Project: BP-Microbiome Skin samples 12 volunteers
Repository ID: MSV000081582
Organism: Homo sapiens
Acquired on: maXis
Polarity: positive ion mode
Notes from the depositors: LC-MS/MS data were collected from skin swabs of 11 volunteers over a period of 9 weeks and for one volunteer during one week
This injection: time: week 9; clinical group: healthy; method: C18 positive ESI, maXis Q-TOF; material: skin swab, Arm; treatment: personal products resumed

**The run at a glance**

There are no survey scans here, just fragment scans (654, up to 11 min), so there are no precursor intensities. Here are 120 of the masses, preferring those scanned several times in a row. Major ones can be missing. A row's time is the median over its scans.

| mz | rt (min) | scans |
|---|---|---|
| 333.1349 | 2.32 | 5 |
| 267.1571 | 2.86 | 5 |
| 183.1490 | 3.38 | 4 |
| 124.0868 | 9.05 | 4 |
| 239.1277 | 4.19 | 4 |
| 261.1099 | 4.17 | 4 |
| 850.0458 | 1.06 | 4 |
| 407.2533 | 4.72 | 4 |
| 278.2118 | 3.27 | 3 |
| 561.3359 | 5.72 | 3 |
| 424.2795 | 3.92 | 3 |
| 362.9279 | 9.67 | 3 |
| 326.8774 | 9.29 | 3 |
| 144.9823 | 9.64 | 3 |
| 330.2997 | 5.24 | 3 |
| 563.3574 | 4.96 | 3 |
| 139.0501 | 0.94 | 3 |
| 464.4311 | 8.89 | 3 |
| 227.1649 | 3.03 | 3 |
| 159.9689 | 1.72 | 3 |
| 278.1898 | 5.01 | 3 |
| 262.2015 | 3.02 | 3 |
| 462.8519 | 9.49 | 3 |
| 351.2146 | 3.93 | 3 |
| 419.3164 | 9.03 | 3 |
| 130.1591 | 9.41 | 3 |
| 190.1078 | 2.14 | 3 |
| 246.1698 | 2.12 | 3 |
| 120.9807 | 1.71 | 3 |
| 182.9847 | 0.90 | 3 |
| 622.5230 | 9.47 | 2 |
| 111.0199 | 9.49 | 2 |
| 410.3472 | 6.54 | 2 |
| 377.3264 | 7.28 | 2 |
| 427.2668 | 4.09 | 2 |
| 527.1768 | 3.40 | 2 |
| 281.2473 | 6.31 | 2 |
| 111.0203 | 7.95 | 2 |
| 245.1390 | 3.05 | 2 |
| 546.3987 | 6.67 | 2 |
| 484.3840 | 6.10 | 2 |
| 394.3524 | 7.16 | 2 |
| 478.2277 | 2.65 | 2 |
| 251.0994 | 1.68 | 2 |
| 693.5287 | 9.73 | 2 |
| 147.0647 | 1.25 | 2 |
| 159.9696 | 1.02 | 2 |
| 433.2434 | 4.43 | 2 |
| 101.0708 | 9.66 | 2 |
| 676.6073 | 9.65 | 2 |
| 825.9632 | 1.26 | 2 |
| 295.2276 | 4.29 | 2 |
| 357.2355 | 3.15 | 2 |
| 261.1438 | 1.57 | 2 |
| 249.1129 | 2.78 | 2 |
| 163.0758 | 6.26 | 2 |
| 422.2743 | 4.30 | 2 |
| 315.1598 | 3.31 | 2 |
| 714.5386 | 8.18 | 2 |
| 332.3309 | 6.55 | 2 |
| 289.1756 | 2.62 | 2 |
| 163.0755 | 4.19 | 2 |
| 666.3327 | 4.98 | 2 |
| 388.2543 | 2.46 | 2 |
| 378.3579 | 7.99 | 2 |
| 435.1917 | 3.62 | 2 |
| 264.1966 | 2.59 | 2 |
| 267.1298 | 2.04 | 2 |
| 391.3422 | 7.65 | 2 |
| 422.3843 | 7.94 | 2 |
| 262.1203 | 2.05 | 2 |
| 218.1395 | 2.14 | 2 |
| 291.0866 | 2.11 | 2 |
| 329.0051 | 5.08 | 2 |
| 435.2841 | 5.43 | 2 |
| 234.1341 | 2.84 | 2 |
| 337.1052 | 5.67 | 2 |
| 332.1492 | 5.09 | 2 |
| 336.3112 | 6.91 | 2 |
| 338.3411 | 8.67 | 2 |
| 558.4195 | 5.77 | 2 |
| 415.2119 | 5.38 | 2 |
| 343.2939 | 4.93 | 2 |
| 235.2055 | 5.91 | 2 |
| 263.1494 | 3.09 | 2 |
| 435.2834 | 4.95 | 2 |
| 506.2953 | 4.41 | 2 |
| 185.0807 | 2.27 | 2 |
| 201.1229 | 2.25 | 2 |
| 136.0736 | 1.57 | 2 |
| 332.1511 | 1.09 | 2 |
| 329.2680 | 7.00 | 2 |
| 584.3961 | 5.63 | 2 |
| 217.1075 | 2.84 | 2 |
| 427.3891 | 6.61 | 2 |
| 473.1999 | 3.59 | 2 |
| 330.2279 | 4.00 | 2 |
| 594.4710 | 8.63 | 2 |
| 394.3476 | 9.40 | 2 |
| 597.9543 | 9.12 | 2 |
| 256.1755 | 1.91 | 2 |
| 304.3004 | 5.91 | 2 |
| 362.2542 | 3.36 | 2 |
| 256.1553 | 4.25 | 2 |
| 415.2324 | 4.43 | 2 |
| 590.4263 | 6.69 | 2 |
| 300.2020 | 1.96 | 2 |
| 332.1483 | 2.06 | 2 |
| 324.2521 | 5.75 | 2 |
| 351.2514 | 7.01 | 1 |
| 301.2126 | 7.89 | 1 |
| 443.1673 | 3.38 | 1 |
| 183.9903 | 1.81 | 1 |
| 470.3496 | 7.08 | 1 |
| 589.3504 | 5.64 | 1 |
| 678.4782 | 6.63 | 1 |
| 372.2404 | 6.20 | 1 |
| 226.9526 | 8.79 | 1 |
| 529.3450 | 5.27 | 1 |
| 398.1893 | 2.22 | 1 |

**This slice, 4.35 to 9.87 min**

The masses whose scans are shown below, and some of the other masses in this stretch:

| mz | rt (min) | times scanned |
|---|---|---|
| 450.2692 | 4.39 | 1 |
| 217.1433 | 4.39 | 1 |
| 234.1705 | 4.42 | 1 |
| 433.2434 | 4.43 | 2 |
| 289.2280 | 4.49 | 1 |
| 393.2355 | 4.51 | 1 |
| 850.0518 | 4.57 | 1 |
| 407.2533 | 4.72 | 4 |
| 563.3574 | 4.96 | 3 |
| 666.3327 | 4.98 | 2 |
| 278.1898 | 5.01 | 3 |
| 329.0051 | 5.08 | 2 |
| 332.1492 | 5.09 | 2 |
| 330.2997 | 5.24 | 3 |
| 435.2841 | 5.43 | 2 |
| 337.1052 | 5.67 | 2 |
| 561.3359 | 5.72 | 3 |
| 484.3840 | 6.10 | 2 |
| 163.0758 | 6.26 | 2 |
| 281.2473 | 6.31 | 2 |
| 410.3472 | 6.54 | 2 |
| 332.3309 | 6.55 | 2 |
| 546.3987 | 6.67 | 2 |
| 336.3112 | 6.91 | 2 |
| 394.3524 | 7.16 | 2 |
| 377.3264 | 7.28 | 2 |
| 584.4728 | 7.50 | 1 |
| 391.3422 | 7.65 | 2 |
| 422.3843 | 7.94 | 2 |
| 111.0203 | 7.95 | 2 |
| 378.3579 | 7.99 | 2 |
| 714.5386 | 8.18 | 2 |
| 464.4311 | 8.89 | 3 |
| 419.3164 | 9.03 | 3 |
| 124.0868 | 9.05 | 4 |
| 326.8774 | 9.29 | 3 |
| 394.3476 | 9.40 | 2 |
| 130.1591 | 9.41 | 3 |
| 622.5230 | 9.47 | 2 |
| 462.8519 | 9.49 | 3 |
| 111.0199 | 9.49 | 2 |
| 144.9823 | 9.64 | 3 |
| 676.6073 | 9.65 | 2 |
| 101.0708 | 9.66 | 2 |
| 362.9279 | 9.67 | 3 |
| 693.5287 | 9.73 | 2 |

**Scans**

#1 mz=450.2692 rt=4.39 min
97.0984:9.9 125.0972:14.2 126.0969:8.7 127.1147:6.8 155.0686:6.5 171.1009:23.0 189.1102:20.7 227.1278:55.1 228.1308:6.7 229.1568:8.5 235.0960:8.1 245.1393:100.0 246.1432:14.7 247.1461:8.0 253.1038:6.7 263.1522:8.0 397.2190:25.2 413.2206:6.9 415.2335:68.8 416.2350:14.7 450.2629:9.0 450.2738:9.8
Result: Best ion formula, uncertain: C21H40NO9+.
Assigned peaks: 125.0972: C8H13O+; 155.0686: C8H11O3+; 171.1009: C9H15O3+; 227.1278: C12H19O4+; 229.1568: C16H21O+; 235.0960: C13H15O4+; 245.1393: C12H21O5+; 247.1461: C19H19+; 397.2190: C21H33O7+ loss of 2 H2O + NH3; 415.2335: C21H35O8+ loss of H2O + NH3; 450.2738: C21H40NO9+ (precursor)

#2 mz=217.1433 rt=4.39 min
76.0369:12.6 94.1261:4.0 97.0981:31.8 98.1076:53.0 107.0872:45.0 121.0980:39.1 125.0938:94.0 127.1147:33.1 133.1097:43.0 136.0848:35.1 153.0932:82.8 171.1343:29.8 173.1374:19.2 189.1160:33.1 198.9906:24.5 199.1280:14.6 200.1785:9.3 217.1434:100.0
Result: Best ion formula, uncertain: C11H21O4+. Much of the strong signal is not assigned to this ion.

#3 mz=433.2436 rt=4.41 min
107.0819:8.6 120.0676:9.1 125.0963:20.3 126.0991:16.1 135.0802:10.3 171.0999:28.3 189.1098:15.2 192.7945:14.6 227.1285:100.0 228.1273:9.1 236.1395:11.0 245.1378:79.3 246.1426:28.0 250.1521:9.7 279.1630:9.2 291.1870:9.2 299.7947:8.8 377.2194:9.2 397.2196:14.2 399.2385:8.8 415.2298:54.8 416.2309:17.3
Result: Best ion formula, uncertain: C21H37O9+.
Assigned peaks: 125.0963: C8H13O+; 135.0802: C9H11O+; 171.0999: C9H15O3+; 227.1285: C12H19O4+; 245.1378: C12H21O5+; 377.2194: C18H33O8+ loss of C3H4O; 397.2196: C21H33O7+ loss of 2 H2O; 415.2298: C21H35O8+ loss of H2O

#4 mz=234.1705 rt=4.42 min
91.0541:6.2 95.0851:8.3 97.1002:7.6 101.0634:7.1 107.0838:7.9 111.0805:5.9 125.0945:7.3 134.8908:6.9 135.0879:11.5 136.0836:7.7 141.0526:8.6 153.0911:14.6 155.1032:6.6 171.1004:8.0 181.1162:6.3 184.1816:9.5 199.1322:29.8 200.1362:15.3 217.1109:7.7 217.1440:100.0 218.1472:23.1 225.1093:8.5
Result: Best ion formula, uncertain: C11H24NO4+.
Assigned peaks: 91.0541: C7H7+; 95.0851: C7H11+; 97.1002: C7H13+; 111.0805: C7H11O+; 125.0945: C8H13O+; 153.0911: C9H13O2+; 171.1004: C9H15O3+; 199.1322: C11H19O3+ loss of H2O + NH3; 217.1440: C11H21O4+ loss of NH3

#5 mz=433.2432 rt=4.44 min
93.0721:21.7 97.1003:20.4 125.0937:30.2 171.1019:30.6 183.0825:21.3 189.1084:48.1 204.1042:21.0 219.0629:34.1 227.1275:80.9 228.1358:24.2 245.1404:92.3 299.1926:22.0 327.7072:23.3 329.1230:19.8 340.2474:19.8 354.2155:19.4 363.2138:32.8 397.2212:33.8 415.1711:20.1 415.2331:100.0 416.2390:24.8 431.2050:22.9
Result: Best ion formula, uncertain: C21H37O9+.

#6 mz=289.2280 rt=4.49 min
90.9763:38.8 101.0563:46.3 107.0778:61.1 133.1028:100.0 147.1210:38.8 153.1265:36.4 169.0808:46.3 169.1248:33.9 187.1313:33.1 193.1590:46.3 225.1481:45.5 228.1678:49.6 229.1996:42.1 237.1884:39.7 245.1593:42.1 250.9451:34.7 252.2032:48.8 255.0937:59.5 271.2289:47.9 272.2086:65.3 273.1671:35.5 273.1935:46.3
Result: Best ion formula, uncertain: C18H29N2O+. Much of the strong signal is not assigned to this ion.

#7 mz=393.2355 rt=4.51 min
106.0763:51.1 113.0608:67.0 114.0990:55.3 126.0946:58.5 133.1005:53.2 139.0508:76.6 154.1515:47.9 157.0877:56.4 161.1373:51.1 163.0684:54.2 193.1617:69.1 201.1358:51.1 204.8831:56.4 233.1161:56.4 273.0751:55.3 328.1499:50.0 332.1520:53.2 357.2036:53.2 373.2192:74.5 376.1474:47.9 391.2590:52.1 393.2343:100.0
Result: Fragments with one fitting formula: 113.0608 C6H9O2+. No formula scored well. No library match.

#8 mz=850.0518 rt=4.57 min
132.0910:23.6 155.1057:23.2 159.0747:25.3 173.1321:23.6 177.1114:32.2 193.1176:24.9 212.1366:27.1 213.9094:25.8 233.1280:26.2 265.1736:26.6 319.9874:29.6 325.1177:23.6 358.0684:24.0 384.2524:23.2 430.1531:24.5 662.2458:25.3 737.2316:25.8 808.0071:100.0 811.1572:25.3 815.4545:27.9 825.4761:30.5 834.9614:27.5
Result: Neutral losses: C3H6 to 808.0071. No formula scored well. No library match.

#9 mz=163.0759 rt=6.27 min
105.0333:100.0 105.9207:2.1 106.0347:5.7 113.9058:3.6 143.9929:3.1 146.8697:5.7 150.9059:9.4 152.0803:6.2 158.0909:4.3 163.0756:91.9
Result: C10H11O2+; most likely C10H10O2 as [M+H]+. No structure assigned.
Chance of each structure for C10H10O2 [M+H]+: Allyl benzoate, C=CCOC(=O)c1ccccc1 (0.35); Benzoylacetone, CC(=O)CC(=O)c1ccccc1 (0.10); 1-(7-methoxycyclohepta-1,3,4,6-tetraen-1-yl)ethanone, COC1=CC=C=CC=C1C(C)=O (0.06); other (0.49)
Assigned peaks: 105.0333: C7H5O+ loss of C3H6O; 163.0756: C10H11O2+ (precursor)

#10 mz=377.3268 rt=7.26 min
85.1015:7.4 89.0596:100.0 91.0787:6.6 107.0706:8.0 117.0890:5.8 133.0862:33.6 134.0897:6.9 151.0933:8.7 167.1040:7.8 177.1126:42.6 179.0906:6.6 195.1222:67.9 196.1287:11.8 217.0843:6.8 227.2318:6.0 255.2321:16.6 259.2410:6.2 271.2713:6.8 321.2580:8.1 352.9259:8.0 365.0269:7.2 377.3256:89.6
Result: C21H45O5+; most likely C21H44O5 as [M+H]+. No structure assigned.
Chance of each structure for C21H44O5 [M+H]+: 2-[2-[2-(2-tridecoxyethoxy)ethoxy]ethoxy]ethanol, CCCCCCCCCCCCCOCCOCCOCCOCCO (0.48); other (0.52)
Assigned peaks: 85.1015: C6H13+; 107.0706: C4H11O3+; 179.0906: C7H15O5+; 195.1222: C8H19O5+; 259.2410: C19H31+; 377.3256: C21H45O5+ (precursor)

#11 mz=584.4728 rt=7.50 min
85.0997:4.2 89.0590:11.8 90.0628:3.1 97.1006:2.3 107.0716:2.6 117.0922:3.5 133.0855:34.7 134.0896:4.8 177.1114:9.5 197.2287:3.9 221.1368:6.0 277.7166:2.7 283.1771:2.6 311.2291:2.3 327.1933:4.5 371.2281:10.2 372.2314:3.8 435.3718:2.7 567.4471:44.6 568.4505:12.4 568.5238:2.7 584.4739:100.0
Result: C30H66NO9+; most likely C30H62O9 as [M+NH4]+. No structure assigned. Class: Organooxygen compounds.
Chance of each structure for C30H62O9 [M+NH4]+: CCCCCCCCCCCCCCOCCOCCOCCOCCOCCOCCOCCOCCO (0.51); other (0.49)
Assigned peaks: 85.0997: C6H13+; 89.0590: C4H9O2+; 97.1006: C7H13+; 107.0716: C4H11O3+; 117.0922: C6H13O2+; 133.0855: C6H13O3+; 177.1114: C8H17O4+; 221.1368: C10H21O5+; 371.2281: C16H35O9+; 567.4471: C30H63O9+ loss of NH3; 584.4739: C30H66NO9+ (precursor)

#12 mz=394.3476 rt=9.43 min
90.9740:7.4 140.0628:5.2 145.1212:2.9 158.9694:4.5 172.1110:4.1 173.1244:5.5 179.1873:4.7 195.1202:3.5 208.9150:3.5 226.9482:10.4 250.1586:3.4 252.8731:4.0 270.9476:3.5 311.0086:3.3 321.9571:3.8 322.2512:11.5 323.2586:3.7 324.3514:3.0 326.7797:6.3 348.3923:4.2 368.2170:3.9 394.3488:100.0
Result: Composition C28H44N+; not identified further. This scan alone may not settle the call.

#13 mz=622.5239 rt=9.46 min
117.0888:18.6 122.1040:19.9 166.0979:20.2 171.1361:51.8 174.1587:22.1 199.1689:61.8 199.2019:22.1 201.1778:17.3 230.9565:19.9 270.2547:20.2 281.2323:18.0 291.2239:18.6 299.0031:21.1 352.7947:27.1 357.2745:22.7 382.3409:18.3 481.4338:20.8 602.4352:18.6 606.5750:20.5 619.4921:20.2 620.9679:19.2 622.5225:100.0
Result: Fragments with one fitting formula: 174.1587 C8H20N3O+. No formula scored well. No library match.

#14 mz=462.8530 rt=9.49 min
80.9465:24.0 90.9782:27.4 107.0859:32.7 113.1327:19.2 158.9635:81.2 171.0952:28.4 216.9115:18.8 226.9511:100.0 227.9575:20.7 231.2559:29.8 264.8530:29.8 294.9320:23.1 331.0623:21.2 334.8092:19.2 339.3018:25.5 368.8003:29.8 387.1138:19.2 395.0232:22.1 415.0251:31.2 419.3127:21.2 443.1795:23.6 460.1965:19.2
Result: Fragments with one fitting formula: 113.1327 C8H17+, 107.0859 C8H11+. No formula scored well. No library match.

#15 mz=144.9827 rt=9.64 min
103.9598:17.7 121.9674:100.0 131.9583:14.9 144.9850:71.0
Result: Likely iron adduct ion: FeC3H7NO2+.

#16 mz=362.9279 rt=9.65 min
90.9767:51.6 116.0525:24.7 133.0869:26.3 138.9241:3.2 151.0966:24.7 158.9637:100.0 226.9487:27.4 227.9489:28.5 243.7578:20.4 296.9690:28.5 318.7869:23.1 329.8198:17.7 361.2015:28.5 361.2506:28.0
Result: Reads as salt cluster ion. This scan alone may not settle the call.

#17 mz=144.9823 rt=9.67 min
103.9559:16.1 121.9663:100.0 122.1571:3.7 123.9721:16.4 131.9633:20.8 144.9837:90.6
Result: Reads as inorganic or metal-containing ion.

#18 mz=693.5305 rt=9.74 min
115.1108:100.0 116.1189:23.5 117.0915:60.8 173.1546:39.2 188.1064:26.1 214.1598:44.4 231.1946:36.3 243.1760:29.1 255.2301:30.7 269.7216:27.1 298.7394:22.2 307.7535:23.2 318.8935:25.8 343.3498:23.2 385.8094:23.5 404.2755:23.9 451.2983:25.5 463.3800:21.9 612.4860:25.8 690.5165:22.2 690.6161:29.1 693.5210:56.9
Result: Fragments with one fitting formula: 173.1546 C10H21O2+, 116.1189 C5H14N3+. No formula scored well. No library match.

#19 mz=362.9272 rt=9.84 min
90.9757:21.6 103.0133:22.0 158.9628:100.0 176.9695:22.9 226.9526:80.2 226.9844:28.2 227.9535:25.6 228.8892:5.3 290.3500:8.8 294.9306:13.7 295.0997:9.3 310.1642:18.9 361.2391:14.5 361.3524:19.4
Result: Reads as salt cluster ion.

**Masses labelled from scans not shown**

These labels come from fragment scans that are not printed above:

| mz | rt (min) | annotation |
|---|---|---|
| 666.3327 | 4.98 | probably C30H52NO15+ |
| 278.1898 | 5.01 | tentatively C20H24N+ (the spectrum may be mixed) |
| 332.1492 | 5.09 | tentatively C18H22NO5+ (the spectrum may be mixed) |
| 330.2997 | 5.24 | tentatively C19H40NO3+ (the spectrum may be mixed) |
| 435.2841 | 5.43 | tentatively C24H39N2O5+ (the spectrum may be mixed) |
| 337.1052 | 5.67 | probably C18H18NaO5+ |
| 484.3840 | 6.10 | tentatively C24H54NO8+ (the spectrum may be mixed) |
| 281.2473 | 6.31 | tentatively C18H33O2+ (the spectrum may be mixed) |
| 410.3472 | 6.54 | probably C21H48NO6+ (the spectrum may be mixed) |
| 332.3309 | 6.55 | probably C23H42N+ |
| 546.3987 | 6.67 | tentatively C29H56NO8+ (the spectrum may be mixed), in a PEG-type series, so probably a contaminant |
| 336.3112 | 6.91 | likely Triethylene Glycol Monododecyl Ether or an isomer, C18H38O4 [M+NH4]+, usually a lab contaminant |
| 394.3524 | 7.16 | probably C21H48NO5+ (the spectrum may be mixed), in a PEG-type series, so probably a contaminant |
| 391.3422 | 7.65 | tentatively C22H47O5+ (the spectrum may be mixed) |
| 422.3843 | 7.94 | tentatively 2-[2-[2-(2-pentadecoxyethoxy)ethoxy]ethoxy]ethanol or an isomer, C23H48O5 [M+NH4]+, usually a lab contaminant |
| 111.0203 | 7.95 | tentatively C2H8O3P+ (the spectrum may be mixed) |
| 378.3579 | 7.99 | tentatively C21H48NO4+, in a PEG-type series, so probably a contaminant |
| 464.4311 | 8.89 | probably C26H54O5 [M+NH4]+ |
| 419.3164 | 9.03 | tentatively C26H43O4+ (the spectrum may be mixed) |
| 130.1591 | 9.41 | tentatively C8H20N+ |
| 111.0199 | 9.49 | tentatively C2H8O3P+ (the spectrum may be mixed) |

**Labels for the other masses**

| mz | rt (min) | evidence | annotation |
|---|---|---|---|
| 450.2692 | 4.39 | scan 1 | tentatively C21H40NO9+ |
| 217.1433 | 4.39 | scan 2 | tentatively C11H21O4+ (the spectrum may be mixed) |
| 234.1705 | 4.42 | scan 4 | tentatively C11H24NO4+ |
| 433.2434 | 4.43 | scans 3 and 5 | tentatively C21H37O9+ |
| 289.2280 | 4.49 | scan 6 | tentatively C18H29N2O+ (the spectrum may be mixed) |
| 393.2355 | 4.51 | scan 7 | unassigned |
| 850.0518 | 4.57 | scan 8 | unassigned |
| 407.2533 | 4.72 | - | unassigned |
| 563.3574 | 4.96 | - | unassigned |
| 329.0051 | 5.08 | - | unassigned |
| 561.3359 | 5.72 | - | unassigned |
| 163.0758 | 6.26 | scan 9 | probably C10H10O2 [M+H]+ |
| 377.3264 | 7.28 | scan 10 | probably C21H44O5 [M+H]+, in a PEG-type series, so probably a contaminant |
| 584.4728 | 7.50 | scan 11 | probably C30H62O9 [M+NH4]+ |
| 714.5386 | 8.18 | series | likely a PEG-type polymer or detergent, one of a series 44.026 Da apart in neutral mass |
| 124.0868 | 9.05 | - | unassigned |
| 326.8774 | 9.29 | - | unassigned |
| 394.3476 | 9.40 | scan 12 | probably C28H44N+ |
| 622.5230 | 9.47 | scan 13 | unassigned |
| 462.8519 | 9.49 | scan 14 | unassigned |
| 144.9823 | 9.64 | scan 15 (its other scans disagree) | probably an iron adduct ion |
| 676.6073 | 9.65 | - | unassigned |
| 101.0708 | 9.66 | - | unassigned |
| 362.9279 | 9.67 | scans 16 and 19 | probably a salt cluster ion |
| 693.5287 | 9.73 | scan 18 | unassigned |